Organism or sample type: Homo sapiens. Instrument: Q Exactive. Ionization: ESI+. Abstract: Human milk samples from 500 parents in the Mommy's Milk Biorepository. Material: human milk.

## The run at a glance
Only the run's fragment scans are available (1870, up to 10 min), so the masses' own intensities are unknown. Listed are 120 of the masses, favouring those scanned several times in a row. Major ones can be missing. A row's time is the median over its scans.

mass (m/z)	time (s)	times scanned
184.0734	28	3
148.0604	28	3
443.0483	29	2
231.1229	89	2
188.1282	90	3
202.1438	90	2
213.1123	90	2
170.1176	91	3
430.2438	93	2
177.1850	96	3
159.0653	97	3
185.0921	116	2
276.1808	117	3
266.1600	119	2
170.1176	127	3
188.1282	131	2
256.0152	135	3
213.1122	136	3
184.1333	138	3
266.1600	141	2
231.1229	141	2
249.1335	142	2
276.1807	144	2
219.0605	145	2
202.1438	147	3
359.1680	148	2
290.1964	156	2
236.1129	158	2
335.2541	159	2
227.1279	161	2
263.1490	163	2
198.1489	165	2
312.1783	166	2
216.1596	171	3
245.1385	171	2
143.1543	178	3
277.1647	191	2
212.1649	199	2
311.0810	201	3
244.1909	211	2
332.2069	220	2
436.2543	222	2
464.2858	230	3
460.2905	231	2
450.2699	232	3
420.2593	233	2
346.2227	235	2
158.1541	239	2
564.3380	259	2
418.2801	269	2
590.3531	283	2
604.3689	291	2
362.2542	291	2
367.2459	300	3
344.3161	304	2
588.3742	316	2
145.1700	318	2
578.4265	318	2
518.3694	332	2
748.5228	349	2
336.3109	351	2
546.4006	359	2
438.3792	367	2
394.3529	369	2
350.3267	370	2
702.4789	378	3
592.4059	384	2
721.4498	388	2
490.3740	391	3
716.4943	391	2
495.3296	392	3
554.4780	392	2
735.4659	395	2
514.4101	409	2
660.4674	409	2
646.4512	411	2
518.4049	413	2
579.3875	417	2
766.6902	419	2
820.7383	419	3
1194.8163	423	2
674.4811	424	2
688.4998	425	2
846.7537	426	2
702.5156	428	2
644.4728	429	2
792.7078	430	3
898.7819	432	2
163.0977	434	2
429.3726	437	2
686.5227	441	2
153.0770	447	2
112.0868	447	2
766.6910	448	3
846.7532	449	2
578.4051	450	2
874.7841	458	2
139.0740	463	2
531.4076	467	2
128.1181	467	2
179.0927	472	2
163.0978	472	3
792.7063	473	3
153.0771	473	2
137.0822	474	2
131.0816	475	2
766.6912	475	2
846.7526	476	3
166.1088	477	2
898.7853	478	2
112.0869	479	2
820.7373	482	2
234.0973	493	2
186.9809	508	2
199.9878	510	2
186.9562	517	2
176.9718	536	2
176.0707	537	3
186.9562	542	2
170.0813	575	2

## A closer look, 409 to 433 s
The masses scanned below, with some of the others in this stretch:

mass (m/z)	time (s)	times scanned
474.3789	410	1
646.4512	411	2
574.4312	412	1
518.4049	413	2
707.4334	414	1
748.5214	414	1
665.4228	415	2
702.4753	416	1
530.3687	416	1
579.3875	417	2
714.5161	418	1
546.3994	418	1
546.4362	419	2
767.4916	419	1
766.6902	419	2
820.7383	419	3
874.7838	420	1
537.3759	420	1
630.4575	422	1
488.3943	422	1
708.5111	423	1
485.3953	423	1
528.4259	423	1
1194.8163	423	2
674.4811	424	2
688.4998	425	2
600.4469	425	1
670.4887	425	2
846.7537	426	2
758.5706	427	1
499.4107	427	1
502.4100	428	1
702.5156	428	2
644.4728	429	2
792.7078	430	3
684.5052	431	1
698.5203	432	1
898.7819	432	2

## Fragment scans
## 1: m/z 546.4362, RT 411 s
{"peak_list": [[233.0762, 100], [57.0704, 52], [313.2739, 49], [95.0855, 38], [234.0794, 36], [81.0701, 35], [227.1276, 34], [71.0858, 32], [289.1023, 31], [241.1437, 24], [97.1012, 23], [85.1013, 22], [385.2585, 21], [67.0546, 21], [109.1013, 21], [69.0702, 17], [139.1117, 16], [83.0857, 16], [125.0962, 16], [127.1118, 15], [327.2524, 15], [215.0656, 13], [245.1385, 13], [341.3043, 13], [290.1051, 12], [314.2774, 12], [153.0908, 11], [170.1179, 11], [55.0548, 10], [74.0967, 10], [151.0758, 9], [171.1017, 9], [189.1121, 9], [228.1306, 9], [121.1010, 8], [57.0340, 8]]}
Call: Ion formula probably C28H61NNaO7+. This ion alone may not settle the call.
Assigned peaks: 55.0548: C4H7+; 57.0340: C3H5O+; 57.0704: C4H9+; 67.0546: C5H7+; 69.0702: C5H9+; 71.0858: C5H11+; 74.0967: C4H12N+; 81.0701: C6H9+; 83.0857: C6H11+; 85.1013: C6H13+; 95.0855: C7H11+; 97.1012: C7H13+; 109.1013: C8H13+; 121.1010: C9H13+; 125.0962: C8H13O+; 127.1118: C8H15O+; 139.1117: C9H15O+; 151.0758: C9H11O2+; 153.0908: C9H13O2+; 170.1179: C9H16NO2+; 171.1017: C9H15O3+; 189.1121: C9H17O4+; 227.1276: C12H19O4+; 241.1437: C13H21O4+; 245.1385: C12H21O5+

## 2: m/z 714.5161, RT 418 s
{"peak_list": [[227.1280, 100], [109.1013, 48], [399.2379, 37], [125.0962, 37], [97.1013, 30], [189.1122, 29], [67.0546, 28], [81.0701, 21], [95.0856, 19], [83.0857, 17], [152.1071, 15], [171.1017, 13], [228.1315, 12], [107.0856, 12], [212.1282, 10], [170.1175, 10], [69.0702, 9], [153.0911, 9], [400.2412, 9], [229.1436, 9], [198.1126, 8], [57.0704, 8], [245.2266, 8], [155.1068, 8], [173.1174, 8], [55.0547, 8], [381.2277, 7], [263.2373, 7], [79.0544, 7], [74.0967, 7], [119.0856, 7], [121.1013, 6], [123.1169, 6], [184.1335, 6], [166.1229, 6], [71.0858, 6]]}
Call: Ion formula probably C39H72NO10+.
Assigned peaks: 55.0547: C4H7+; 57.0704: C4H9+; 67.0546: C5H7+; 69.0702: C5H9+; 71.0858: C5H11+; 79.0544: C6H7+; 81.0701: C6H9+; 83.0857: C6H11+; 95.0856: C7H11+; 97.1013: C7H13+; 107.0856: C8H11+; 109.1013: C8H13+; 119.0856: C9H11+; 121.1013: C9H13+; 123.1169: C9H15+; 125.0962: C8H13O+; 152.1071: C9H14NO+; 153.0911: C9H13O2+; 155.1068: C9H15O2+; 166.1229: C10H16NO+; 170.1175: C9H16NO2+; 171.1017: C9H15O3+; 173.1174: C9H17O3+; 184.1335: C10H18NO2+; 189.1122: C9H17O4+; 198.1126: C10H16NO3+; 212.1282: C11H18NO3+; 227.1280: C12H19O4+; 229.1436: C12H21O4+; 245.2266: C18H29+; 263.2373: C18H31O+; 381.2277: C21H33O6+; 399.2379: C21H35O7+

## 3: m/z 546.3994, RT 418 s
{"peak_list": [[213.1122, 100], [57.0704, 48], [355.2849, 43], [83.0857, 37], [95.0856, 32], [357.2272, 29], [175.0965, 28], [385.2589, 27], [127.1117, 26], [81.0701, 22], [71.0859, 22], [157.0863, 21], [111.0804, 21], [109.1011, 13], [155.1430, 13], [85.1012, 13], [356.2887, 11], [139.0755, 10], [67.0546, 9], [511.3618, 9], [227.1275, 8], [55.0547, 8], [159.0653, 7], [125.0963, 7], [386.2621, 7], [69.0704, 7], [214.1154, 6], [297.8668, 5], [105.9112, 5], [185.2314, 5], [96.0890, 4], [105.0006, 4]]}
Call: Ion formula probably C29H56NO8+.
Assigned peaks: 55.0547: C4H7+; 57.0704: C4H9+; 67.0546: C5H7+; 69.0704: C5H9+; 71.0859: C5H11+; 81.0701: C6H9+; 83.0857: C6H11+; 85.1012: C6H13+; 95.0856: C7H11+; 109.1011: C8H13+; 111.0804: C7H11O+; 125.0963: C8H13O+; 127.1117: C8H15O+; 139.0755: C8H11O2+; 155.1430: C10H19O+; 157.0863: C8H13O3+; 159.0653: C7H11O4+; 175.0965: C8H15O4+; 213.1122: C11H17O4+; 227.1275: C12H19O4+; 355.2849: C21H39O4+ (loss of C8H17NO4); 357.2272: C19H33O6+ (loss of C10H23NO2); 385.2589: C21H37O6+ (loss of C8H19NO2); 511.3618: C29H51O7+ (loss of H2O + NH3)

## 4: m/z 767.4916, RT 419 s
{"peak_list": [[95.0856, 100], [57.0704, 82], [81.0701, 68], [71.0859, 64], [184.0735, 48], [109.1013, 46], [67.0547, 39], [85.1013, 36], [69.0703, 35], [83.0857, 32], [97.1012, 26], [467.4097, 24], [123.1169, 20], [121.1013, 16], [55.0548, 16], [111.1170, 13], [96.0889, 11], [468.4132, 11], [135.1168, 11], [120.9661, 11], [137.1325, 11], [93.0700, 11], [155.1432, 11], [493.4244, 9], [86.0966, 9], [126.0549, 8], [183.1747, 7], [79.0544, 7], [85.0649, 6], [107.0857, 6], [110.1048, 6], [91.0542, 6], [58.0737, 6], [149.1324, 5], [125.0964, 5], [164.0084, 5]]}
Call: Low-mass fragments fit 155.1432 C10H19O+, 149.1324 C11H17+, 137.1325 C10H17+, 135.1168 C10H15+, 126.0549 C6H8NO2+, 125.0964 C8H13O+, 123.1169 C9H15+, 121.1013 C9H13+, 111.1170 C8H15+, 109.1013 C8H13+, 107.0857 C8H11+, 97.1012 C7H13+, 95.0856 C7H11+, 93.0700 C7H9+, 91.0542 C7H7+, 86.0966 C5H12N+, 85.1013 C6H13+, 85.0649 C5H9O+, 83.0857 C6H11+, 81.0701 C6H9+, 79.0544 C6H7+, 71.0859 C5H11+, 69.0703 C5H9+, 67.0547 C5H7+, 57.0704 C4H9+, 55.0548 C4H7+. Formula: undetermined. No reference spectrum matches.

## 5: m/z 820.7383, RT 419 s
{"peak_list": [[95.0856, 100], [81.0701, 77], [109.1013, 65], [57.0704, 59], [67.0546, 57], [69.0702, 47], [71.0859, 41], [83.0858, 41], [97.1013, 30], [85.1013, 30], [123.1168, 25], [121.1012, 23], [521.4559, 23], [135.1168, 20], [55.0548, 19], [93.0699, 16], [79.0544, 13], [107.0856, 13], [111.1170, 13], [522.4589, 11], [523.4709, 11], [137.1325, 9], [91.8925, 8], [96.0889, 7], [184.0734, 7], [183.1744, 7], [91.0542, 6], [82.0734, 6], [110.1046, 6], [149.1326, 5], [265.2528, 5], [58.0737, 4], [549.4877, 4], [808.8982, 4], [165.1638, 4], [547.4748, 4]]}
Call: Ion C51H98NO6+, likely [M+NH4]+ of C51H94O6; structure open.
Assigned peaks: 55.0548: C4H7+; 57.0704: C4H9+; 67.0546: C5H7+; 69.0702: C5H9+; 71.0859: C5H11+; 79.0544: C6H7+; 81.0701: C6H9+; 83.0858: C6H11+; 85.1013: C6H13+; 91.0542: C7H7+; 93.0699: C7H9+; 95.0856: C7H11+; 97.1013: C7H13+; 107.0856: C8H11+; 109.1013: C8H13+; 111.1170: C8H15+; 121.1012: C9H13+; 123.1168: C9H15+; 135.1168: C10H15+; 137.1325: C10H17+; 149.1326: C11H17+; 183.1744: C12H23O+; 265.2528: C18H33O+; 521.4559: C33H61O4+; 523.4709: C33H63O4+

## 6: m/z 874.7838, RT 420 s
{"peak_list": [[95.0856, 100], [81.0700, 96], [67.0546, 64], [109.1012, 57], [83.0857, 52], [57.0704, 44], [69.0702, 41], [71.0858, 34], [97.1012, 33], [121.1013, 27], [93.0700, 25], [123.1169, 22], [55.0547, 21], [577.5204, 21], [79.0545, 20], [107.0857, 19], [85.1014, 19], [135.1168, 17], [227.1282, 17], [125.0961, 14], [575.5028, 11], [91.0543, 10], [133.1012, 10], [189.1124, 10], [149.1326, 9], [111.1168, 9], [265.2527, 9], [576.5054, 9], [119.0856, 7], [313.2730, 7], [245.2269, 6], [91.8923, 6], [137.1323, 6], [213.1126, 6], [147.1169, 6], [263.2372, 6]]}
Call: Ion formula probably C55H104NO6+.
Assigned peaks: 55.0547: C4H7+; 57.0704: C4H9+; 67.0546: C5H7+; 69.0702: C5H9+; 71.0858: C5H11+; 79.0545: C6H7+; 81.0700: C6H9+; 83.0857: C6H11+; 85.1014: C6H13+; 91.0543: C7H7+; 93.0700: C7H9+; 95.0856: C7H11+; 97.1012: C7H13+; 107.0857: C8H11+; 109.1012: C8H13+; 111.1168: C8H15+; 119.0856: C9H11+; 121.1013: C9H13+; 123.1169: C9H15+; 125.0961: C8H13O+; 133.1012: C10H13+; 135.1168: C10H15+; 137.1323: C10H17+; 147.1169: C11H15+; 149.1326: C11H17+; 189.1124: C9H17O4+; 213.1126: C11H17O4+; 227.1282: C12H19O4+; 245.2269: C18H29+; 263.2372: C18H31O+; 265.2527: C18H33O+; 313.2730: C19H37O3+; 575.5028: C37H67O4+; 577.5204: C37H69O4+

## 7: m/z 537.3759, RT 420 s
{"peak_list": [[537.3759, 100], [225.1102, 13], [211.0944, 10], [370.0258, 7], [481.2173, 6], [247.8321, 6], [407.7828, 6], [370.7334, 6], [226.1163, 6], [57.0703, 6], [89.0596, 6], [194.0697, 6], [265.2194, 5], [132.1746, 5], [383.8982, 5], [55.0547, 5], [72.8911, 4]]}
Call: Ion formula probably C29H54NaO7+. This ion alone may not settle the call.

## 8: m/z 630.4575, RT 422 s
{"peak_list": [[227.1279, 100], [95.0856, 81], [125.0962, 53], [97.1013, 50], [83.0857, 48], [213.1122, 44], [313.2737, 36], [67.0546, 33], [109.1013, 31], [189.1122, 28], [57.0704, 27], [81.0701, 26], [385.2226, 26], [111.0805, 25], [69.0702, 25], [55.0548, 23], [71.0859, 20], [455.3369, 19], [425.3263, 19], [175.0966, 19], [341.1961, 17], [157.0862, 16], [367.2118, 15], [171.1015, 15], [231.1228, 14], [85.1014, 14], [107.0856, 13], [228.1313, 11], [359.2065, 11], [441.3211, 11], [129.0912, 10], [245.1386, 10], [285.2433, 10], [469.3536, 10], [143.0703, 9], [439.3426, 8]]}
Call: Ion formula probably C34H64NO9+.
Assigned peaks: 55.0548: C4H7+; 57.0704: C4H9+; 67.0546: C5H7+; 69.0702: C5H9+; 71.0859: C5H11+; 81.0701: C6H9+; 83.0857: C6H11+; 85.1014: C6H13+; 95.0856: C7H11+; 97.1013: C7H13+; 107.0856: C8H11+; 109.1013: C8H13+; 111.0805: C7H11O+; 125.0962: C8H13O+; 129.0912: C7H13O2+; 143.0703: C7H11O3+; 157.0862: C8H13O3+; 171.1015: C9H15O3+; 175.0966: C8H15O4+; 189.1122: C9H17O4+; 213.1122: C11H17O4+; 227.1279: C12H19O4+; 231.1228: C11H19O5+; 245.1386: C12H21O5+; 285.2433: C17H33O3+; 313.2737: C19H37O3+; 341.1961: C18H29O6+; 359.2065: C18H31O7+; 385.2226: C20H33O7+; 425.3263: C25H45O5+; 439.3426: C26H47O5+ (loss of C8H17NO4); 441.3211: C25H45O6+ (loss of C9H19NO3); 455.3369: C26H47O6+ (loss of C8H17NO3); 469.3536: C27H49O6+ (loss of C7H15NO3)

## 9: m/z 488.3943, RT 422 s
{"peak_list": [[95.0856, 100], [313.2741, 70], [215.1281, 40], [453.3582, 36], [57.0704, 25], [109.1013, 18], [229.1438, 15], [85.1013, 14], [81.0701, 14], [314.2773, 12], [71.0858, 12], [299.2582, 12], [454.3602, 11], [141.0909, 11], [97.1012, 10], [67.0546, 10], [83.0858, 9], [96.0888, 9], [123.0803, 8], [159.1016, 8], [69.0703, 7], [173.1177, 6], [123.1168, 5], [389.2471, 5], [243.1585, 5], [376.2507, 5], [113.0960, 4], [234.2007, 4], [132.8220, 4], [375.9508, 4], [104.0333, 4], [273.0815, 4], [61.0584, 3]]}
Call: Ion formula probably C27H54NO6+.
Assigned peaks: 57.0704: C4H9+; 67.0546: C5H7+; 69.0703: C5H9+; 71.0858: C5H11+; 81.0701: C6H9+; 83.0858: C6H11+; 85.1013: C6H13+; 95.0856: C7H11+; 97.1012: C7H13+; 109.1013: C8H13+; 113.0960: C7H13O+; 123.0803: C8H11O+; 123.1168: C9H15+; 141.0909: C8H13O2+; 159.1016: C8H15O3+; 173.1177: C9H17O3+; 215.1281: C11H19O4+; 229.1438: C12H21O4+; 243.1585: C13H23O4+; 299.2582: C18H35O3+ (loss of C9H19NO3); 313.2741: C19H37O3+ (loss of C8H17NO3); 453.3582: C27H49O5+ (loss of H2O + NH3)

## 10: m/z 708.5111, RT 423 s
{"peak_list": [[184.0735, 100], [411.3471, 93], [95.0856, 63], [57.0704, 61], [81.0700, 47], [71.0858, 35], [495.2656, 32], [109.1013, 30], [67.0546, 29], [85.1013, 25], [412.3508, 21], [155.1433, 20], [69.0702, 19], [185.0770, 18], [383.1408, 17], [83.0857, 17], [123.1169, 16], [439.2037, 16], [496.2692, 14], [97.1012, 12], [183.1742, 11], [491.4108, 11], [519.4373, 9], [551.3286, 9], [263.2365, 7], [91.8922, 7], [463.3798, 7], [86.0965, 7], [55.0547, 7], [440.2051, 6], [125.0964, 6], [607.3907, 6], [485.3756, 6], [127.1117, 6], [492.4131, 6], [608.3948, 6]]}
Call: Low-mass fragments fit 155.1433 C10H19O+, 127.1117 C8H15O+, 125.0964 C8H13O+, 123.1169 C9H15+, 109.1013 C8H13+, 97.1012 C7H13+, 95.0856 C7H11+, 86.0965 C5H12N+, 85.1013 C6H13+, 83.0857 C6H11+, 81.0700 C6H9+, 71.0858 C5H11+, 69.0702 C5H9+, 67.0546 C5H7+, 57.0704 C4H9+, 55.0547 C4H7+. Formula: undetermined. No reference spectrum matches.

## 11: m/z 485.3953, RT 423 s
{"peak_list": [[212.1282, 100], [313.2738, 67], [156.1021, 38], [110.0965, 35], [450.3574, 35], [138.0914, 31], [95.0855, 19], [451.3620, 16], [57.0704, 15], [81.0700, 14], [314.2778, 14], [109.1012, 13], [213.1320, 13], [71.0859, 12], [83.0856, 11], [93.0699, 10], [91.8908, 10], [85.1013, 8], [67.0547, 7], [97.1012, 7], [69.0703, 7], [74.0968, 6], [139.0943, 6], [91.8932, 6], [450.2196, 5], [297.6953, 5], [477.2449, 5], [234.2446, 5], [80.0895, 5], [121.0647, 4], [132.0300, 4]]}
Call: Ion formula probably C27H53N2O5+.
Structure candidates for C27H49NO5 [M+NH4]+, most likely first: CCCCCCCCCCCCCC(CC1OC(=O)C1CCCCCC)OC(=O)CNC=O, p=12%; Panclicin E, CCCCCCCCCCCCC1C(=O)OC1CC(CCCCCCC)OC(=O)CNC=O, p=5%; something else, p=83%
Assigned peaks: 57.0704: C4H9+; 67.0547: C5H7+; 69.0703: C5H9+; 71.0859: C5H11+; 74.0968: C4H12N+; 81.0700: C6H9+; 83.0856: C6H11+; 85.1013: C6H13+; 93.0699: C7H9+; 95.0855: C7H11+; 97.1012: C7H13+; 109.1012: C8H13+; 110.0965: C7H12N+; 121.0647: C8H9O+; 132.0300: C4H6NO4+; 138.0914: C8H12NO+; 156.1021: C8H14NO2+; 212.1282: C11H18NO3+; 313.2738: C19H37O3+ (loss of C8H16N2O2); 450.3574: C27H48NO4+ (loss of H2O + NH3)

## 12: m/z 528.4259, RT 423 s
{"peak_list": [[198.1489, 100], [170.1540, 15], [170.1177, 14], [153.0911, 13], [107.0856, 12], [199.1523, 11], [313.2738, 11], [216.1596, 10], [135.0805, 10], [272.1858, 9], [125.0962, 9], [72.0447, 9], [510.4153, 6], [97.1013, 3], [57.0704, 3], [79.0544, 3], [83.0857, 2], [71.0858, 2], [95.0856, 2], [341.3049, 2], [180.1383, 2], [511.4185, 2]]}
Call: Ion C30H58NO6+, likely [M+H]+ of C30H57NO6; structure open.
Assigned peaks: 72.0447: C3H6NO+; 107.0856: C8H11+; 125.0962: C8H13O+; 135.0805: C9H11O+; 153.0911: C9H13O2+; 170.1177: C9H16NO2+; 170.1540: C10H20NO+; 198.1489: C11H20NO2+; 216.1596: C11H22NO3+; 272.1858: C14H26NO4+; 313.2738: C19H37O3+; 510.4153: C30H56NO5+ (loss of H2O)

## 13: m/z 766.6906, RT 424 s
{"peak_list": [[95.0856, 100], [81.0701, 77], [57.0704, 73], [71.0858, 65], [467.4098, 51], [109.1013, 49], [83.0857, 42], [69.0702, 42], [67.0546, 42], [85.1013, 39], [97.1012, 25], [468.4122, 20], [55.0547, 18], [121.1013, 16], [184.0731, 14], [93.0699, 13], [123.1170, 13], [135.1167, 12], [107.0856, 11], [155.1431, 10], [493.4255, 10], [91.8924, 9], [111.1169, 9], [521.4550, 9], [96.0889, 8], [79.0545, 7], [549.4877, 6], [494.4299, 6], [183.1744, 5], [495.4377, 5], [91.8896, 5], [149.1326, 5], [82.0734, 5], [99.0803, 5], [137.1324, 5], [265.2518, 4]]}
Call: Lipid: TG 44:1 (C47H88O6, [M+NH4]+).
Assigned peaks: 55.0547: C4H7+; 57.0704: C4H9+; 67.0546: C5H7+; 69.0702: C5H9+; 71.0858: C5H11+; 79.0545: C6H7+; 81.0701: C6H9+; 83.0857: C6H11+; 85.1013: C6H13+; 93.0699: C7H9+; 95.0856: C7H11+; 97.1012: C7H13+; 99.0803: C6H11O+; 107.0856: C8H11+; 109.1013: C8H13+; 111.1169: C8H15+; 121.1013: C9H13+; 123.1170: C9H15+; 135.1167: C10H15+; 137.1324: C10H17+; 149.1326: C11H17+; 155.1431: C10H19O+; 183.1744: C12H23O+; 467.4098: C29H55O4+; 493.4255: C31H57O4+; 521.4550: C33H61O4+; 549.4877: C35H65O4+

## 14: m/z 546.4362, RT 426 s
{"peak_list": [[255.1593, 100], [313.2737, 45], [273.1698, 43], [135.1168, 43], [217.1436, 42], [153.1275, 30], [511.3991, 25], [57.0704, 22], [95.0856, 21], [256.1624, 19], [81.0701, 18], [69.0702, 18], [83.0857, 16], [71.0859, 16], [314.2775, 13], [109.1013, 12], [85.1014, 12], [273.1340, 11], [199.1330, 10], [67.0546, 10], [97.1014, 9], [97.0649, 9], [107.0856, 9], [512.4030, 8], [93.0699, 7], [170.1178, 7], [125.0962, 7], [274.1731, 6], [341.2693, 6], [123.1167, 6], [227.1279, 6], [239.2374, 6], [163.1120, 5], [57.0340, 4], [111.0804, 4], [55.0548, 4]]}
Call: Ion formula probably C30H60NO7+.
Assigned peaks: 55.0548: C4H7+; 57.0340: C3H5O+; 57.0704: C4H9+; 67.0546: C5H7+; 69.0702: C5H9+; 71.0859: C5H11+; 81.0701: C6H9+; 83.0857: C6H11+; 85.1014: C6H13+; 93.0699: C7H9+; 95.0856: C7H11+; 97.0649: C6H9O+; 97.1014: C7H13+; 107.0856: C8H11+; 109.1013: C8H13+; 111.0804: C7H11O+; 123.1167: C9H15+; 125.0962: C8H13O+; 135.1168: C10H15+; 153.1275: C10H17O+; 163.1120: C11H15O+; 170.1178: C9H16NO2+; 199.1330: C11H19O3+; 217.1436: C11H21O4+; 227.1279: C12H19O4+; 239.2374: C16H31O+; 255.1593: C14H23O4+; 273.1340: C13H21O6+; 273.1698: C14H25O5+; 313.2737: C19H37O3+; 341.2693: C20H37O4+; 511.3991: C30H55O6+ (loss of H2O + NH3)

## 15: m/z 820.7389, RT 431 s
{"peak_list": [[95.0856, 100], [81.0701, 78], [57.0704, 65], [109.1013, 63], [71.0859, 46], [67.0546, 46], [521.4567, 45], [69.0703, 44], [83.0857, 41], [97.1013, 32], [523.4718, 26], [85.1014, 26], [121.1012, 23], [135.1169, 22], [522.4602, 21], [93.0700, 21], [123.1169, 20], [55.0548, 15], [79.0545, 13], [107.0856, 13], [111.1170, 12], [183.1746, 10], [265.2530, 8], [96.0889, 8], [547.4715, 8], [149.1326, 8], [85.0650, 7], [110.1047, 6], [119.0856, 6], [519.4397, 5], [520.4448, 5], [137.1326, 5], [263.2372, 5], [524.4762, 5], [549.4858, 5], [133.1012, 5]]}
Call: Ion C51H98NO6+, likely [M+NH4]+ of C51H94O6; structure open.
Assigned peaks: 55.0548: C4H7+; 57.0704: C4H9+; 67.0546: C5H7+; 69.0703: C5H9+; 71.0859: C5H11+; 79.0545: C6H7+; 81.0701: C6H9+; 83.0857: C6H11+; 85.0650: C5H9O+; 85.1014: C6H13+; 93.0700: C7H9+; 95.0856: C7H11+; 97.1013: C7H13+; 107.0856: C8H11+; 109.1013: C8H13+; 111.1170: C8H15+; 119.0856: C9H11+; 121.1012: C9H13+; 123.1169: C9H15+; 133.1012: C10H13+; 135.1169: C10H15+; 137.1326: C10H17+; 149.1326: C11H17+; 183.1746: C12H23O+; 263.2372: C18H31O+; 265.2530: C18H33O+; 519.4397: C33H59O4+; 521.4567: C33H61O4+; 523.4718: C33H63O4+; 547.4715: C35H63O4+

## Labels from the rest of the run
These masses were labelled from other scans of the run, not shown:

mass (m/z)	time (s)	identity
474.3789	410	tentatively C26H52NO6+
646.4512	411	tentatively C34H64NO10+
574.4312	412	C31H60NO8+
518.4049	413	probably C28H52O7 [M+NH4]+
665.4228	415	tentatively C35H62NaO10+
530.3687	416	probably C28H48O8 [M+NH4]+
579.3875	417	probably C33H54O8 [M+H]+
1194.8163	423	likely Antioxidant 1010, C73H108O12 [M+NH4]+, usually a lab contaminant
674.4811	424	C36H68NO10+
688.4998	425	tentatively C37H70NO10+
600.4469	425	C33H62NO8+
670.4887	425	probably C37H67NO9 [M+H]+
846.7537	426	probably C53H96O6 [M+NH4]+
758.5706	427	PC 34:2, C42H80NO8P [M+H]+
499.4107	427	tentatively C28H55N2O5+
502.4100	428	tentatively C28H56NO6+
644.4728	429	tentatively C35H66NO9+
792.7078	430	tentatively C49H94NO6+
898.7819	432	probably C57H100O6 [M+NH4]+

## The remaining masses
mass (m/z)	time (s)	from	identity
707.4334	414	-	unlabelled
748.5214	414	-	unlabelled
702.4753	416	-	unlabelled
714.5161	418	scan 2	tentatively C39H72NO10+
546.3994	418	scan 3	tentatively C29H56NO8+
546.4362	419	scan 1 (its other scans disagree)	tentatively C28H61NNaO7+
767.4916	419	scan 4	unlabelled
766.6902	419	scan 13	TG 44:1, C47H88O6 [M+NH4]+
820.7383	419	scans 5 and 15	probably C51H94O6 [M+NH4]+
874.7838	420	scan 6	tentatively C55H104NO6+
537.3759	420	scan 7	tentatively C29H54NaO7+
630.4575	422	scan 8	tentatively C34H64NO9+
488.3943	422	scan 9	tentatively C27H54NO6+
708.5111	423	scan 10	unlabelled
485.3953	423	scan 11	tentatively C27H53N2O5+
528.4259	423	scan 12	probably C30H57NO6 [M+H]+
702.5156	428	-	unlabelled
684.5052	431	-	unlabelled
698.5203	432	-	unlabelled